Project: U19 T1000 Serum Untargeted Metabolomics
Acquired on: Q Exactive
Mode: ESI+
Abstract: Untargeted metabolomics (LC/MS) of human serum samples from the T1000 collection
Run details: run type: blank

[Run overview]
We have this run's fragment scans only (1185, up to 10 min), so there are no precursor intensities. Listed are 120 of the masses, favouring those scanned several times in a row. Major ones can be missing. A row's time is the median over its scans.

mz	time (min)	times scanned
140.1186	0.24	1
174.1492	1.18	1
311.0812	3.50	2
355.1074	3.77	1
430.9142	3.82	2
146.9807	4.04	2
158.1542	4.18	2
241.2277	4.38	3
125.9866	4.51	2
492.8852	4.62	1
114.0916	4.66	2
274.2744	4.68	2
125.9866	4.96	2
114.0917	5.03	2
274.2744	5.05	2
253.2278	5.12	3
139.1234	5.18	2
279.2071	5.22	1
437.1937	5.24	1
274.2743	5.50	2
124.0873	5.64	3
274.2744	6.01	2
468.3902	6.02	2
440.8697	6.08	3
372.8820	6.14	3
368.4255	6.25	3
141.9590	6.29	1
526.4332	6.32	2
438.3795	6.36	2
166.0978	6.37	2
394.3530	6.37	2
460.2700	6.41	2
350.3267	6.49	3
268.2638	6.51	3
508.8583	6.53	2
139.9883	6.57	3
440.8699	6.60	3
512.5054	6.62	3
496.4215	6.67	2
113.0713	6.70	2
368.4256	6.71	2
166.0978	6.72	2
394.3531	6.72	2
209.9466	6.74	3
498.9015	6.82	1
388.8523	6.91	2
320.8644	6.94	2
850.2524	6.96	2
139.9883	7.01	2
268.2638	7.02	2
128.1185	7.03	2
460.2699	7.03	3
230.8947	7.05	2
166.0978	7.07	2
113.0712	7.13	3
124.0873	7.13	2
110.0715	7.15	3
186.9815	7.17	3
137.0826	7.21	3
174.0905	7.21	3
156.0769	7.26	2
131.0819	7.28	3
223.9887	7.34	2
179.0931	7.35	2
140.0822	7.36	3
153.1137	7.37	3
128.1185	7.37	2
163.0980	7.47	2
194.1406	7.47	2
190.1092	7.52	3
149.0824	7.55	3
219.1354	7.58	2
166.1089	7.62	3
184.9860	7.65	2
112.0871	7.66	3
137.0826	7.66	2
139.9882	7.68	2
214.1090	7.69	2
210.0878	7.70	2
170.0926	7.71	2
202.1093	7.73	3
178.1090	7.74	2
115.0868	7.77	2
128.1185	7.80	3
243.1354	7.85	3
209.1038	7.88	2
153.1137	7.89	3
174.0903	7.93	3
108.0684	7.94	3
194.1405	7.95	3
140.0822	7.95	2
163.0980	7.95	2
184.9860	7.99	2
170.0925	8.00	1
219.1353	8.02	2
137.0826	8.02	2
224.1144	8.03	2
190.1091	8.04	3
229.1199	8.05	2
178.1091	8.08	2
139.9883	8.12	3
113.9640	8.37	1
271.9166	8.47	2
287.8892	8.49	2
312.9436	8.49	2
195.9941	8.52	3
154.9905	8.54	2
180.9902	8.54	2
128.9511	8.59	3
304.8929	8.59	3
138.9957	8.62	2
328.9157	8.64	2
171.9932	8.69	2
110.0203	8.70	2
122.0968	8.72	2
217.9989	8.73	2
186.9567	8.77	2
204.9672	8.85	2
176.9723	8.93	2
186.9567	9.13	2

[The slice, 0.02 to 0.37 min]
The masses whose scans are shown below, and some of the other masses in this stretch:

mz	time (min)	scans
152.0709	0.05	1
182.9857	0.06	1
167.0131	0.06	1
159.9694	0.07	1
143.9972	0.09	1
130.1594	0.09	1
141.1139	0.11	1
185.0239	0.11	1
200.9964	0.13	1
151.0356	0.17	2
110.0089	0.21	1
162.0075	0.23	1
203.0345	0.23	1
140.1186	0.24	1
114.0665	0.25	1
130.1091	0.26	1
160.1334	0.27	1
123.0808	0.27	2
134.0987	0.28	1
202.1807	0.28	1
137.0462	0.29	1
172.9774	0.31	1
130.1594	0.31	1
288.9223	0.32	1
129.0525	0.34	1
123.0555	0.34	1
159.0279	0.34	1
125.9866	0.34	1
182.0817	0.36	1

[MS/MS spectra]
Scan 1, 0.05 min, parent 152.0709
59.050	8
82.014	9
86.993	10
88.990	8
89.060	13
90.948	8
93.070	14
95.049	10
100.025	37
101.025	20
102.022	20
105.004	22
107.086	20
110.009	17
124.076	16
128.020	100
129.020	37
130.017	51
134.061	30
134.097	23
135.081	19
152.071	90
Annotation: Likely formula C8H9NO2 ([M+H]+, ion C8H10NO2+). Much of the strong signal is not assigned to this ion.

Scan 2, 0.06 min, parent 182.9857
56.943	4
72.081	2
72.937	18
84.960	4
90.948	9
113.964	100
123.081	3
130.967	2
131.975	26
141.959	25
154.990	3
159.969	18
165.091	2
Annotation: Likely inorganic or metal-containing ion. Confidence 0.80.

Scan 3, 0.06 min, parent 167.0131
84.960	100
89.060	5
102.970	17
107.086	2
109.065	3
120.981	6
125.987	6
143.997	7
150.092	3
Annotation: Likely inorganic or metal-containing ion. Confidence 0.80.

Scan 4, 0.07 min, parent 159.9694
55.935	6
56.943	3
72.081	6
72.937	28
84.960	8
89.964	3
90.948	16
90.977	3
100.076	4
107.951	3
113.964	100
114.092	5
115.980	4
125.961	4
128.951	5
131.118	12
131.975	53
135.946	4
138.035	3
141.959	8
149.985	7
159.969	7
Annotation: Likely inorganic or metal-containing ion. Confidence 0.80.

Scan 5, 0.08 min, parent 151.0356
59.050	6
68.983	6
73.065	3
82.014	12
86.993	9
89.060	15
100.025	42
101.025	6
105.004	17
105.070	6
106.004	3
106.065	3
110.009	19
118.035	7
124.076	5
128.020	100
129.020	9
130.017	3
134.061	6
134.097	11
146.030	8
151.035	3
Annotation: Likely magnesium adduct ion: MgC5H7N2O2+. Confidence 0.79.

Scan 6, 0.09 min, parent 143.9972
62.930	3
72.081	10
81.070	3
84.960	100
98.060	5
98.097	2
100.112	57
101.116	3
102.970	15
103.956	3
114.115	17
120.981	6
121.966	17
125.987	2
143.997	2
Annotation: Unknown.

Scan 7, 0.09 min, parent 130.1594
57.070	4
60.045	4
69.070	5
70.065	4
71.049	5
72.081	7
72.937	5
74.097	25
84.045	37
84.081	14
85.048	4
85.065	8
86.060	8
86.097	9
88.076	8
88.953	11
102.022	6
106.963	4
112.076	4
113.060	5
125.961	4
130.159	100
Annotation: Best ion formula, uncertain: C8H20N+.

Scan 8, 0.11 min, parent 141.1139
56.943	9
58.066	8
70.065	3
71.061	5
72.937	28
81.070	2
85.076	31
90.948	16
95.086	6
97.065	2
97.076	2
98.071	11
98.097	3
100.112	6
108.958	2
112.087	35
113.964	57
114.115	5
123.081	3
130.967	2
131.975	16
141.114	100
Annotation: The ion is C6H13N4+.

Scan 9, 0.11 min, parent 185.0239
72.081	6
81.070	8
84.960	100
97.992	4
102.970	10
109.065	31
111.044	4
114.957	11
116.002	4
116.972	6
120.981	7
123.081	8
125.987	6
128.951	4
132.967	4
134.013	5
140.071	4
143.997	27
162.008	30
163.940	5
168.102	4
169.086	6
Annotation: Likely inorganic or metal-containing ion. Confidence 0.80.

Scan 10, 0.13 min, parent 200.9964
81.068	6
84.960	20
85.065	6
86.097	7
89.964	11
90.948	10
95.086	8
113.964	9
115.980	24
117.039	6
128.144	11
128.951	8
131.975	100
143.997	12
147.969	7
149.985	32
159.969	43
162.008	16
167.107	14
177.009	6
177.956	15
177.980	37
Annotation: Likely inorganic or metal-containing ion. Confidence 0.80.

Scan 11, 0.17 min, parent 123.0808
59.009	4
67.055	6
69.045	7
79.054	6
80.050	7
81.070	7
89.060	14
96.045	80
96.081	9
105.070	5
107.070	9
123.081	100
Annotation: Likely formula C8H10O ([M+H]+, ion C8H11O+).

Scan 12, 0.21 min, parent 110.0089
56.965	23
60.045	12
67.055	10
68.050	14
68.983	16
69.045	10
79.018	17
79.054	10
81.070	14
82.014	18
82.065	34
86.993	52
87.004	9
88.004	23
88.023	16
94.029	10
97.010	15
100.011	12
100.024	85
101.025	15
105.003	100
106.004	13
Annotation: Likely magnesium adduct ion: MgC3H4NO2+. Confidence 0.88.

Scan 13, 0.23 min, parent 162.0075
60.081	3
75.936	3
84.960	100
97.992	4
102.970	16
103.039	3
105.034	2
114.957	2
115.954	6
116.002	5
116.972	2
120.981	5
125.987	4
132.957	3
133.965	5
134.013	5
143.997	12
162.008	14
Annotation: Likely inorganic or metal-containing ion. Confidence 0.80.

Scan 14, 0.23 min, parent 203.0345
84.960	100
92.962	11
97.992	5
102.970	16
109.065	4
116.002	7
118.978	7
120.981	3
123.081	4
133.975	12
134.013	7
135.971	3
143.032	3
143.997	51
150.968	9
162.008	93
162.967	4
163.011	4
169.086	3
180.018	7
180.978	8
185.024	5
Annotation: Likely calcium adduct ion: CaC5H11N2O4+. Confidence 0.66.

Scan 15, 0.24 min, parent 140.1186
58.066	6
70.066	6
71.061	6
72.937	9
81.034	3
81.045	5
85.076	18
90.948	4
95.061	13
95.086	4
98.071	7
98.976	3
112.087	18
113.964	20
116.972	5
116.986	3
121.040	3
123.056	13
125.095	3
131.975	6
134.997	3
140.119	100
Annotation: Likely formula C7H13N3 ([M+H]+, ion C7H14N3+). Confidence 0.83.
Structure candidates for C7H13N3 [M+H]+, most likely first: 0.38 Triazabicyclodecene, C1CN=C2NCCCN2C1; 0.04 2-pyrrolidin-1-yl-3,4-dihydropyrazole, C1=NN(N2CCCC2)CC1; 0.58 other
Peak formulas, by exact mass: m/z 140.119 precursor; m/z 112.087 C5H10N3+ (C2H4 lost); m/z 98.071 C4H8N3+ (C3H6 lost); m/z 95.061 C5H7N2+ (C2H7N lost); m/z 85.076 C4H9N2+ (C3H5N lost); m/z 81.045 C4H5N2+ (C3H9N lost); m/z 71.061 C3H7N2+ (C4H7N lost); m/z 70.066 C4H8N+ (C3H6N2 lost); m/z 58.066 C3H8N+ (C4H6N2 lost)

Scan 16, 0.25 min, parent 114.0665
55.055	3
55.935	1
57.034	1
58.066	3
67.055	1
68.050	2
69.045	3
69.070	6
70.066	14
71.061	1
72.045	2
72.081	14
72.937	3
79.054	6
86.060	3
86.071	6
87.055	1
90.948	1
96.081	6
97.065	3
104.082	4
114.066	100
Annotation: Best ion formula, uncertain: C4H8N3O+.

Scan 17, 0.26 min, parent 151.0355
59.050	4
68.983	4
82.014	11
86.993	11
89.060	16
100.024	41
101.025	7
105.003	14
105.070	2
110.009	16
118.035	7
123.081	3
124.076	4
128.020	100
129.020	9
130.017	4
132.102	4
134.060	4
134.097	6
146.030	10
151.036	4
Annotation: Likely magnesium adduct ion: MgC5H7N2O2+. Confidence 0.79.

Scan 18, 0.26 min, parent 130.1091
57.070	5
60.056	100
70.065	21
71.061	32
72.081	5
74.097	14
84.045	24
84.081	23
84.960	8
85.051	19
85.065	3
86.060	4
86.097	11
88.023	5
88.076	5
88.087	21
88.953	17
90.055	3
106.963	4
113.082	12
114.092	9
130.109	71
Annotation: Likely formula C4H11N5 ([M+H]+, ion C4H12N5+). Confidence 0.95. Likely class: Organonitrogen compounds.
Peak formulas, by exact mass: m/z 130.109 precursor; m/z 113.082 C4H9N4+ (NH3 lost); m/z 88.087 C3H10N3+ (CH2N2 lost); m/z 71.061 C3H7N2+ (CH5N3 lost)

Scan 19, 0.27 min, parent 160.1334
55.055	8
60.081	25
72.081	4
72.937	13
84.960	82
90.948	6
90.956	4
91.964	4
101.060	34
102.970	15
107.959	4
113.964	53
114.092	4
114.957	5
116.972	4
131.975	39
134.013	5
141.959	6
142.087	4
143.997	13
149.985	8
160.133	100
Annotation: The ion is C8H18NO2+. Much of the strong signal is not assigned to this ion.

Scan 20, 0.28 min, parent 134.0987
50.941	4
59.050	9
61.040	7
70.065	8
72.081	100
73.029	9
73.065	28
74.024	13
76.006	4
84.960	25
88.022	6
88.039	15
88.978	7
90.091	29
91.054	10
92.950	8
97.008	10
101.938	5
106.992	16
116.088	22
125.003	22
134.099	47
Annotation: Losses from the precursor: H2O to 116.088. By mass alone: 72.081 C4H10N+.

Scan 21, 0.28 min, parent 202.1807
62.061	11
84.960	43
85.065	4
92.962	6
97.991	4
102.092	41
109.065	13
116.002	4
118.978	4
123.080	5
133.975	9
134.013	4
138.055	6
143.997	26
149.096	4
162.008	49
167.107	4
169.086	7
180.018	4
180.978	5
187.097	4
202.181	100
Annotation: The ion is C11H24NO2+.

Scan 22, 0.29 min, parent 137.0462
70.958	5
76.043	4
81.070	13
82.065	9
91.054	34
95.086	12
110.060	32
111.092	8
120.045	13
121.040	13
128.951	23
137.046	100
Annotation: The ion is C5H5N4O+. A better scan would help confirm this.

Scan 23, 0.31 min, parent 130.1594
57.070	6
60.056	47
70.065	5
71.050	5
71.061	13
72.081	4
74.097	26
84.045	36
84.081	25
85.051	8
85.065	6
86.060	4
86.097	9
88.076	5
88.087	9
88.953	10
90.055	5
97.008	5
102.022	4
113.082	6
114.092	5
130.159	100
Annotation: Best ion formula, uncertain: C8H20N+. A better scan would help confirm this.

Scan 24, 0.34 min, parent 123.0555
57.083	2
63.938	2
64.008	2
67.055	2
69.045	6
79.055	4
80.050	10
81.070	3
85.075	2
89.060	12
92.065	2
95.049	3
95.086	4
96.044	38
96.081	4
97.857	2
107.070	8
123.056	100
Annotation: Likely formula C6H6N2O ([M+H]+, ion C6H7N2O+). Confidence 0.94.
Structure candidates for C6H6N2O [M+H]+, most likely first: 0.34 Nicotinamide, NC(=O)c1cccnc1; 0.05 Isonicotinamide, NC(=O)c1ccncc1; 0.61 other
Peak formulas, by exact mass: m/z 123.056 precursor; m/z 96.044 C5H6NO+ (HCN lost); m/z 80.050 C5H6N+ (HNCO lost); m/z 69.045 C3H5N2+ (C3H2O lost); m/z 67.055 C5H7+ (CN2O lost)

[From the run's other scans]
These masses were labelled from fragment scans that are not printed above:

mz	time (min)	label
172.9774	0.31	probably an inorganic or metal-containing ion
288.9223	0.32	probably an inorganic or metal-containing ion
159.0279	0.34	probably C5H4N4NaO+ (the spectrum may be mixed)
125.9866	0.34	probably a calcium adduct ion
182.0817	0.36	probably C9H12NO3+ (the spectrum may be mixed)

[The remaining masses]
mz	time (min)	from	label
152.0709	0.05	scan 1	probably C8H9NO2 [M+H]+ (the spectrum may be mixed)
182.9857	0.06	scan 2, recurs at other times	probably an inorganic or metal-containing ion (perhaps background, or a peak's tail)
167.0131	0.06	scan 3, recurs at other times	probably an inorganic or metal-containing ion (perhaps background, or a peak's tail)
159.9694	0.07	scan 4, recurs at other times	probably an inorganic or metal-containing ion (perhaps background, or a peak's tail)
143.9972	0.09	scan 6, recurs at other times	unknown (perhaps background, or a peak's tail)
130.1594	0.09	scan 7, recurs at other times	tentatively C8H20N+ (perhaps background, or a peak's tail)
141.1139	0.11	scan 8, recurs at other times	probably C6H13N4+ (perhaps background, or a peak's tail)
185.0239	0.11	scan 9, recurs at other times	probably an inorganic or metal-containing ion (perhaps background, or a peak's tail)
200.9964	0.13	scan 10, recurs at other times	probably an inorganic or metal-containing ion (perhaps background, or a peak's tail)
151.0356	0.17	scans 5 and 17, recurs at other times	probably a magnesium adduct ion (perhaps background, or a peak's tail)
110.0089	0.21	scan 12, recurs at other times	probably a magnesium adduct ion (perhaps background, or a peak's tail)
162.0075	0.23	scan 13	probably an inorganic or metal-containing ion
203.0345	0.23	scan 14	probably a calcium adduct ion
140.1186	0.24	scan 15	probably C7H13N3 [M+H]+
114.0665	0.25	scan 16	tentatively C4H8N3O+
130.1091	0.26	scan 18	probably C4H11N5 [M+H]+
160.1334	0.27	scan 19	probably C8H18NO2+ (the spectrum may be mixed)
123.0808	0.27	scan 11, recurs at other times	probably C8H10O [M+H]+ (perhaps background, or a peak's tail)
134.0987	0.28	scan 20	unknown
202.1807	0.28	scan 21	probably C11H24NO2+
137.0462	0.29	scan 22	probably C5H5N4O+
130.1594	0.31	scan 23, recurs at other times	tentatively C8H20N+ (perhaps background, or a peak's tail)
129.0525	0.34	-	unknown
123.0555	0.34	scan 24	probably C6H6N2O [M+H]+